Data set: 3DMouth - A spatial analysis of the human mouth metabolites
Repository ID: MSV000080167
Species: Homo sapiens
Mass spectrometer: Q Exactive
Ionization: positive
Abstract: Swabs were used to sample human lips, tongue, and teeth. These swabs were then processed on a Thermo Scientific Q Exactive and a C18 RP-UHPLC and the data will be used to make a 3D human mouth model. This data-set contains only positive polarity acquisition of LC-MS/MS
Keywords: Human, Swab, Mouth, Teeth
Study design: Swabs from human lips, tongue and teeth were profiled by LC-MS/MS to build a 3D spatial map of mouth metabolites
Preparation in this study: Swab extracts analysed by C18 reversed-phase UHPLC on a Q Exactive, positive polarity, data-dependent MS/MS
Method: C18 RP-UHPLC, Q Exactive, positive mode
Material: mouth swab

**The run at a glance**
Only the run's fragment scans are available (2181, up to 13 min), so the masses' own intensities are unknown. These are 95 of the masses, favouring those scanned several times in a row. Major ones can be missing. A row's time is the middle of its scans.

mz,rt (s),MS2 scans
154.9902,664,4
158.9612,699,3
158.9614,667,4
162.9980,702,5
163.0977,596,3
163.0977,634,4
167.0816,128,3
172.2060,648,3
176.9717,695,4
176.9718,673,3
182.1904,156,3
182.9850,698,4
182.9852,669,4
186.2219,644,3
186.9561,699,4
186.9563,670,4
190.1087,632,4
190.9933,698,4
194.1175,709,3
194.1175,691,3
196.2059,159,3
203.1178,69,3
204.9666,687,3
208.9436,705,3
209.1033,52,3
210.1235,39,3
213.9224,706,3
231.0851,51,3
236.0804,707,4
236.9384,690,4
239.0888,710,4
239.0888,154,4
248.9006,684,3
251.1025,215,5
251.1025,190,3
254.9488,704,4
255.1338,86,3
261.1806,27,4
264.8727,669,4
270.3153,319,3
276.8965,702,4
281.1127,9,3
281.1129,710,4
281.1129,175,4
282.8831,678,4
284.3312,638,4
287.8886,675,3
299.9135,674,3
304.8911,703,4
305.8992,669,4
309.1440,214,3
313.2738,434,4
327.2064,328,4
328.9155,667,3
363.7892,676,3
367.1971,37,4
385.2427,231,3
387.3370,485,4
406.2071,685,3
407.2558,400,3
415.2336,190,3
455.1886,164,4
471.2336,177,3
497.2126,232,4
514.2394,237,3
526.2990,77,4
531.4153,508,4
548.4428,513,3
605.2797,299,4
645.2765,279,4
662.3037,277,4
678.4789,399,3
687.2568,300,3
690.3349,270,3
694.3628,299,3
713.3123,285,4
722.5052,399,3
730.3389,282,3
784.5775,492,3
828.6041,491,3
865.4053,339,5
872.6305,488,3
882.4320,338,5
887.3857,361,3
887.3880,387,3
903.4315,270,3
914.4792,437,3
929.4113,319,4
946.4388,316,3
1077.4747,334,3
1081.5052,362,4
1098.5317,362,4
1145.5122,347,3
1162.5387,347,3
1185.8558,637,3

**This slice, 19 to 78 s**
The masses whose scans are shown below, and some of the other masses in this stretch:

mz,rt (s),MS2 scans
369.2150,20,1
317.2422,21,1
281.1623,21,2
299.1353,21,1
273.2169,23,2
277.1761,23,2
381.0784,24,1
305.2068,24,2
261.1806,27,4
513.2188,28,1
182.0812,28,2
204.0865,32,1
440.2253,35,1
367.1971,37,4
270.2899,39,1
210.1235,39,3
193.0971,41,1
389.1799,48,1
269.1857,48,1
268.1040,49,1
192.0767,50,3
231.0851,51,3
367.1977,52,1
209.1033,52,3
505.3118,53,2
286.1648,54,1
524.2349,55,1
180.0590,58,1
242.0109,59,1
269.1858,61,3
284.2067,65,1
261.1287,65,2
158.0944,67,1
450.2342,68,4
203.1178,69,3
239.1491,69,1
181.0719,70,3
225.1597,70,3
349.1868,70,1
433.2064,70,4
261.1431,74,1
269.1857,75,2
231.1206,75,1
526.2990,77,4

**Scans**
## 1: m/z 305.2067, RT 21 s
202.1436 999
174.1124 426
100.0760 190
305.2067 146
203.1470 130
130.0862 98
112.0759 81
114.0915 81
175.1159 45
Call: Best formula C14H28N2O5 as [M+H]+; not identified further.
Peak assignments:
  100.0760: C5H10NO+
  112.0759: C6H10NO+
  114.0915: C6H12NO+
  130.0862: C6H12NO2+
  174.1124: C8H16NO3+
  202.1436: C10H20NO3+
  305.2067: C14H29N2O5+ (precursor)

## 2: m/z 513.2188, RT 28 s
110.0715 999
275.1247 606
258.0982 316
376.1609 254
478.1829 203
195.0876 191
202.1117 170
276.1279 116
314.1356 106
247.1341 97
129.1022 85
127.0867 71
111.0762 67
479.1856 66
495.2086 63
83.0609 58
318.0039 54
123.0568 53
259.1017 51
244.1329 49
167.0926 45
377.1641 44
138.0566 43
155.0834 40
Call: C23H29N8O6+; most likely C23H28N8O6 as [M+H]+. No structure assigned. Estimated probability 0.97.
Possible structures for C23H28N8O6 [M+H]+ (probability):
  NC(Cc1cnc[nH]1)C(=O)NC(Cc1cnc[nH]1)C(=O)NCC(=O)NC(Cc1ccc(O)cc1)C(=O)O (in silico) (0.20)
  other (0.80)
Peak assignments:
  83.0609: C4H7N2+
  110.0715: C5H8N3+
  127.0867: C6H11N2O+
  129.1022: C6H13N2O+
  202.1117: C12H14N2O+•
  244.1329: C15H18NO2+
  247.1341: C15H19O3+
  478.1829: C23H24N7O5+
  495.2086: C23H27N8O5+

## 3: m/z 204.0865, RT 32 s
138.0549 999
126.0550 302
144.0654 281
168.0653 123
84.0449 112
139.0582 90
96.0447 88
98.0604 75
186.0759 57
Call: C8H15NO6, seen as [M+H-H2O]+. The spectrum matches N-acetylglucosamine, CC(=O)NC1C(O)OC(CO)C(O)C1O (MSI level 2). Ambiguous: N-Acetyl-D-Mannosamine (CC(=O)NC(C=O)C(O)C(O)C(O)CO) fits too. Class: Organic oxygen compounds / Organooxygen compounds.
Peak assignments:
  84.0449: C4H6NO+
  96.0447: C5H6NO+
  98.0604: C5H8NO+
  126.0550: C6H8NO2+
  138.0549: C7H8NO2+
  144.0654: C6H10NO3+
  168.0653: C8H10NO3+
  186.0759: C8H12NO4+

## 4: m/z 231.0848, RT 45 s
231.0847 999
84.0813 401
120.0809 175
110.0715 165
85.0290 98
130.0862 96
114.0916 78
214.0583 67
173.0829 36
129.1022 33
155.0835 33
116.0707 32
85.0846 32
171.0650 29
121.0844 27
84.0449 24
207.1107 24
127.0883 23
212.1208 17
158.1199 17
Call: C9H12N4NaO2+; most likely C9H12N4O2 as [M+Na]+. No structure assigned. This scan alone may not settle the call. Estimated probability 0.82.
Peak assignments:
  84.0449: C4H6NO+
  84.0813: C5H10N+
  85.0290: C4H5O2+
  110.0715: C5H8N3+
  114.0916: C6H12NO+
  116.0707: C5H10NO2+
  120.0809: C8H10N+
  171.0650: C7H8N4Na+
  214.0583: C9H9N3NaO2+
  231.0847: C9H12N4NaO2+ (precursor)

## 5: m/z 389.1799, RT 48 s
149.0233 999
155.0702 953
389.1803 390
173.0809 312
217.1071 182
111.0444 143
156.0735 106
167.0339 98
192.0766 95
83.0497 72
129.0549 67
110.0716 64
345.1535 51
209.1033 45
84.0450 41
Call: [M+Na]+ of C17H26N4O5; a weak lead is NCC(=O)N1CCCC1C(=O)N1CCCC1C(=O)N1CCCC1C(=O)O or something close to it. Estimated probability 0.66. Likely class: Polypeptides. Another ion of the same compound would help confirm this.
Peak assignments:
  83.0497: C5H7O+
  84.0450: C4H6NO+
  110.0716: C5H8N3+
  111.0444: C6H7O2+
  129.0549: C6H9O3+
  149.0233: C8H5O3+
  192.0766: C9H10N3O2+
  209.1033: C9H13N4O2+
  345.1535: C15H22N4NaO4+
  389.1803: C17H26N4NaO5+ (precursor)

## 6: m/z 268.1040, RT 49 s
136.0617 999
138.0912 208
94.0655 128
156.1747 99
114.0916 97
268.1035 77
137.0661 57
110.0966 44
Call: [M+H]+ of C10H13N5O4, probably Adenosine, Nc1ncnc2c1ncn2C1OC(CO)C(O)C1O. Estimated probability 0.83. Likely class: Purine nucleosides.
Possible structures for C10H13N5O4 [M+H]+ (probability):
  Adenosine, Nc1ncnc2c1ncn2C1OC(CO)C(O)C1O (0.83)
  other (0.17)
Peak assignments:
  94.0655: C6H8N+
  110.0966: C7H12N+
  114.0916: C6H12NO+
  136.0617: C5H6N5+ protonated adenine
  138.0912: C8H12NO+
  268.1035: C10H14N5O4+ (precursor)

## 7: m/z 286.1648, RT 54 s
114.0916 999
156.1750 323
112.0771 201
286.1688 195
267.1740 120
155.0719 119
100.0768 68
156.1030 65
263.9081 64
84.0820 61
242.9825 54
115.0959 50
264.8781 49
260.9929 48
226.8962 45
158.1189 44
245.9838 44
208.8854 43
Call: Tentative composition C14H24NO5+. Another ion of the same compound would help confirm this. Estimated probability 0.82.
Peak assignments:
  84.0820: C5H10N+
  100.0768: C5H10NO+
  114.0916: C6H12NO+
  156.1030: C8H14NO2+
  156.1750: C10H22N+
  158.1189: C8H16NO2+
  286.1688: C14H24NO5+ (precursor)

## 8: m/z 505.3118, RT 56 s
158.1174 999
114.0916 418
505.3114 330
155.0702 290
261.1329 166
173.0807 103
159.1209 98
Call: Tentative composition C24H45N2O9+. Estimated probability 0.50.
Peak assignments:
  114.0916: C6H12NO+
  158.1174: C8H16NO2+
  261.1329: C12H21O6+
  505.3114: C24H45N2O9+ (precursor)

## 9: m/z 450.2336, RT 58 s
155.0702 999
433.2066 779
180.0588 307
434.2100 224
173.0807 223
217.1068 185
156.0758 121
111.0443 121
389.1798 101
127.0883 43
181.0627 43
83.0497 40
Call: [M+NH4]+ of C20H32O10; best candidate, uncertain: 1,4,7,14,17,20-hexaoxacyclohexacosane-8,13,21,26-tetrone, O=C1CCCCC(=O)OCCOCCOC(=O)CCCCC(=O)OCCOCCO1. Estimated probability 0.52.
Possible structures for C20H32O10 [M+NH4]+ (probability):
  1,4,7,14,17,20-hexaoxacyclohexacosane-8,13,21,26-tetrone, O=C1CCCCC(=O)OCCOCCOC(=O)CCCCC(=O)OCCOCCO1 (0.52)
  other (0.48)
Peak assignments:
  83.0497: C5H7O+
  111.0443: C6H7O2+
  389.1798: C18H29O9+
  433.2066: C20H33O10+

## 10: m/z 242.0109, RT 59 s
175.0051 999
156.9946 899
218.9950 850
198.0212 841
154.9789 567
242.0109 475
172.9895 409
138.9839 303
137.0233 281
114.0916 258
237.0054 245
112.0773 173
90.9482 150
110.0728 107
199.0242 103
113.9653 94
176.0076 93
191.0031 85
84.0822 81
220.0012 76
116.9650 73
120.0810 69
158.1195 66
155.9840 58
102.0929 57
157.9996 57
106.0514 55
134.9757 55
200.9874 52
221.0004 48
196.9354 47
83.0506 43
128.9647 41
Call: Likely iron adduct ion: FeC8H12NO4+. Estimated probability 0.91.

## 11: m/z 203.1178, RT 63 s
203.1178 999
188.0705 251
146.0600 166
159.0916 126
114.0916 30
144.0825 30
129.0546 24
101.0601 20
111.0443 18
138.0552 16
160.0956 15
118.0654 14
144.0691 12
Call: Composition C12H15N2O+; not identified further. This scan alone may not settle the call. Estimated probability 0.96.
Peak assignments:
  114.0916: C6H12NO+
  118.0654: C8H8N+
  146.0600: C9H8NO+
  159.0916: C10H11N2+
  203.1178: C12H15N2O+ (precursor)

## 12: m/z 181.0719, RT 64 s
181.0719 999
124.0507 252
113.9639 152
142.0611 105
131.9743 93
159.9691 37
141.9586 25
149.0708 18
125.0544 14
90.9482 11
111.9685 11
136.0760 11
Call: [M+H]+ of C7H8N4O2, probably Theophylline, Cn1c(=O)c2[nH]cnc2n(C)c1=O. Estimated probability 0.84. Likely class: Imidazopyrimidines.
Possible structures for C7H8N4O2 [M+H]+ (probability):
  Theophylline, Cn1c(=O)c2[nH]cnc2n(C)c1=O (0.84)
  Paraxanthine, Cn1c(O)nc2ncn(C)c2c1=O (0.07)
  other (0.09)
Peak assignments:
  124.0507: C5H6N3O+
  142.0611: C5H8N3O2+
  181.0719: C7H9N4O2+ (precursor)

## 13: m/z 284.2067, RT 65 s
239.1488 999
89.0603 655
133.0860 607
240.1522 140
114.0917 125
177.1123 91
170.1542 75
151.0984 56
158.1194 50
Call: [M+NH4]+ of C12H26O6; best candidate, uncertain: 3,6,9,12,15-Pentaoxaheptadecan-1-ol, CCOCCOCCOCCOCCOCCO. Estimated probability 0.54.
Possible structures for C12H26O6 [M+NH4]+ (probability):
  3,6,9,12,15-Pentaoxaheptadecan-1-ol, CCOCCOCCOCCOCCOCCO (0.54)
  other (0.46)
Peak assignments:
  89.0603: C4H9O2+
  133.0860: C6H13O3+
  170.1542: C10H20NO+
  239.1488: C10H23O6+

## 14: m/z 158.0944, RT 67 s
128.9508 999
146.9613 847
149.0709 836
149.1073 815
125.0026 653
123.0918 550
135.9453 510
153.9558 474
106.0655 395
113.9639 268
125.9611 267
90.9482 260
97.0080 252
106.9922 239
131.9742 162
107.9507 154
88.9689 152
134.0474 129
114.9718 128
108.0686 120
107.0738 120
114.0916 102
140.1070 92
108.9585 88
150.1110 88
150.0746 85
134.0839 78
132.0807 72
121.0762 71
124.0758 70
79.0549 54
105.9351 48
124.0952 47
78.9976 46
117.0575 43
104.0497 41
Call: Small ions: 132.0807 C9H10N+, 106.0655 C7H8N+, 79.0549 C6H7+. Formula: undetermined. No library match.

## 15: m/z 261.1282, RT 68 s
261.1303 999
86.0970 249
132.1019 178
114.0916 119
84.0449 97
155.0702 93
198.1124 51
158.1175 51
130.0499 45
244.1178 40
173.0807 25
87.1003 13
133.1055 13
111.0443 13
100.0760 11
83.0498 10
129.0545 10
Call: Small ions: 130.0499 C5H8NO3+, 86.0970 C5H12N+, 84.0449 C4H6NO+. Often a marker: 86.0970 (leucine or isoleucine immonium), 84.0449 (glutamate or glutamine fragment); isomers are possible. Candidate ion formulas, none certain: C11H21N2O3S+, score 0.22. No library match.

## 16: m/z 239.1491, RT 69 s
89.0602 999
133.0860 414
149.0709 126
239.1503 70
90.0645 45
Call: [M+H]+ of C10H22O6, probably pentaethylene glycol, OCCOCCOCCOCCOCCO. Estimated probability 0.88. Likely class: Organooxygen compounds.
Possible structures for C10H22O6 [M+H]+ (probability):
  pentaethylene glycol, OCCOCCOCCOCCOCCO (0.88)
  other (0.12)
Peak assignments:
  89.0602: C4H9O2+ (*CCOCCO)
  133.0860: C6H13O3+ (*CCOCCOCCO)
  239.1503: C10H23O6+ (precursor)

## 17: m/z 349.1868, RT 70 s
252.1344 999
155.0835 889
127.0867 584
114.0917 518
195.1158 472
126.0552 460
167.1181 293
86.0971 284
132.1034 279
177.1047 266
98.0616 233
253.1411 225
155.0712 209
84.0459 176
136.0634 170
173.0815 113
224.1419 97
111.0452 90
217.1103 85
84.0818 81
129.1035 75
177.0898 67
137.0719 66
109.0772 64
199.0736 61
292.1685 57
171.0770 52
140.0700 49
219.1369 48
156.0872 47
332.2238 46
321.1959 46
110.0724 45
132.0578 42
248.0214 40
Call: Small ions: 129.1035 C6H13N2O+, 111.0452 C6H7O2+, 109.0772 C6H9N2+, 86.0971 C5H12N+, 84.0818 C5H10N+. Often a marker: 86.0971 (leucine or isoleucine immonium); isomers are possible. Formula: undetermined. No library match.

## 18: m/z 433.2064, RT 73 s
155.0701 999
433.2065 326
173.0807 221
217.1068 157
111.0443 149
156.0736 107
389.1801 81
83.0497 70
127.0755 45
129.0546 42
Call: [M+H]+ of C20H32O10; best candidate, uncertain: 1,4,7,14,17,20-hexaoxacyclohexacosane-8,13,21,26-tetrone, O=C1CCCCC(=O)OCCOCCOC(=O)CCCCC(=O)OCCOCCO1. Estimated probability 0.67. Likely class: Carboxylic acids and derivatives.
Possible structures for C20H32O10 [M+H]+ (probability):
  1,4,7,14,17,20-hexaoxacyclohexacosane-8,13,21,26-tetrone, O=C1CCCCC(=O)OCCOCCOC(=O)CCCCC(=O)OCCOCCO1 (0.67)
  other (0.33)
Peak assignments:
  83.0497: C5H7O+
  111.0443: C6H7O2+
  127.0755: C7H11O2+
  129.0546: C6H9O3+
  389.1801: C18H29O9+
  433.2065: C20H33O10+ (precursor)

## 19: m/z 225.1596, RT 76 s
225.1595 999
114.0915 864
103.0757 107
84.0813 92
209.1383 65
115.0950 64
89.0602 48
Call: Tentative composition C12H21N2O2+. Estimated probability 0.68.
Peak assignments:
  84.0813: C5H10N+
  103.0757: C5H11O2+
  114.0915: C6H12NO+
  225.1595: C12H21N2O2+ (precursor)

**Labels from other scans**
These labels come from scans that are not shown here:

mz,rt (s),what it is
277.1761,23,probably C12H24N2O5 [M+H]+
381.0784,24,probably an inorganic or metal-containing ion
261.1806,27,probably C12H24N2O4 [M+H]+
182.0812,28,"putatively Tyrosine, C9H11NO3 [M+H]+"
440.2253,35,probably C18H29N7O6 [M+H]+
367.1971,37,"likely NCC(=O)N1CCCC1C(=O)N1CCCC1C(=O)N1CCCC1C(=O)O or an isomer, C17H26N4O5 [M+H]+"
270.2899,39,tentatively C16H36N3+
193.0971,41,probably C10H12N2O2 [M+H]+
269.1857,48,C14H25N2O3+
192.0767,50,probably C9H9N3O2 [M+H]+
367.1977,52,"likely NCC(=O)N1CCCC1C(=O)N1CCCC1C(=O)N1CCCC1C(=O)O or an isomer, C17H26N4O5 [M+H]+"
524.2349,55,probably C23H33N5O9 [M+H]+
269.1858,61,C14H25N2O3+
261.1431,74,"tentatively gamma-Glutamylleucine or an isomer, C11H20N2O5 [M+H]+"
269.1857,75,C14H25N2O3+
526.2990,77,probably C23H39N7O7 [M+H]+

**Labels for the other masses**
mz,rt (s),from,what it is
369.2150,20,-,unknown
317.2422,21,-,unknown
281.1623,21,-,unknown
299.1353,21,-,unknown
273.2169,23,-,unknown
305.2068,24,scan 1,probably C14H28N2O5 [M+H]+
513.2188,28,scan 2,probably C23H28N8O6 [M+H]+
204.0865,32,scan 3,"putatively N-acetylglucosamine or an isomer, C8H15NO6 [M+H-H2O]+"
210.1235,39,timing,probably [M+NH4]+ of the molecule that gives 193.0971 (C10H12N2O2)
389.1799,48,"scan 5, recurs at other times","tentatively NCC(=O)N1CCCC1C(=O)N1CCCC1C(=O)N1CCCC1C(=O)O or an isomer, C17H26N4O5 [M+Na]+ (perhaps background, or a peak's tail)"
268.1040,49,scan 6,"likely Adenosine, C10H13N5O4 [M+H]+"
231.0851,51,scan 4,probably C9H12N4O2 [M+Na]+
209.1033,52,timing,probably [M+H]+ of the molecule that gives 231.0851 (C9H12N4O2)
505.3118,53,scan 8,tentatively C24H45N2O9+
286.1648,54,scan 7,tentatively C14H24NO5+
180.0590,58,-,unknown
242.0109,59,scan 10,probably an iron adduct ion
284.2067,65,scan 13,"tentatively 3,6,9,12,15-Pentaoxaheptadecan-1-ol, C12H26O6 [M+NH4]+, usually a lab contaminant"
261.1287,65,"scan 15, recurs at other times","unknown (perhaps background, or a peak's tail)"
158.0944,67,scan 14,unknown
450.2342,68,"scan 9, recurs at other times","tentatively 1,4,7,14,17,20-hexaoxacyclohexacosane-8,13,21,26-tetrone, C20H32O10 [M+NH4]+, usually a lab contaminant (perhaps background, or a peak's tail)"
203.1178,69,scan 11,probably C12H15N2O+
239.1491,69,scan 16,"likely pentaethylene glycol, C10H22O6 [M+H]+, usually a lab contaminant"
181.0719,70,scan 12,"likely Theophylline, C7H8N4O2 [M+H]+"
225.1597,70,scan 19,tentatively C12H21N2O2+
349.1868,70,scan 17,unknown
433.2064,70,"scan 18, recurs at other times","tentatively 1,4,7,14,17,20-hexaoxacyclohexacosane-8,13,21,26-tetrone, C20H32O10 [M+H]+, usually a lab contaminant (perhaps background, or a peak's tail)"
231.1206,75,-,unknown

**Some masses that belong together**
- At 41 s, 2 masses probably come from one molecule, C10H12N2O2: 193.0971 [M+H]+ and 210.1235 [M+NH4]+.
- At 51 s, 2 masses probably come from one molecule, C9H12N4O2: 231.0851 [M+Na]+ and 209.1033 [M+H]+.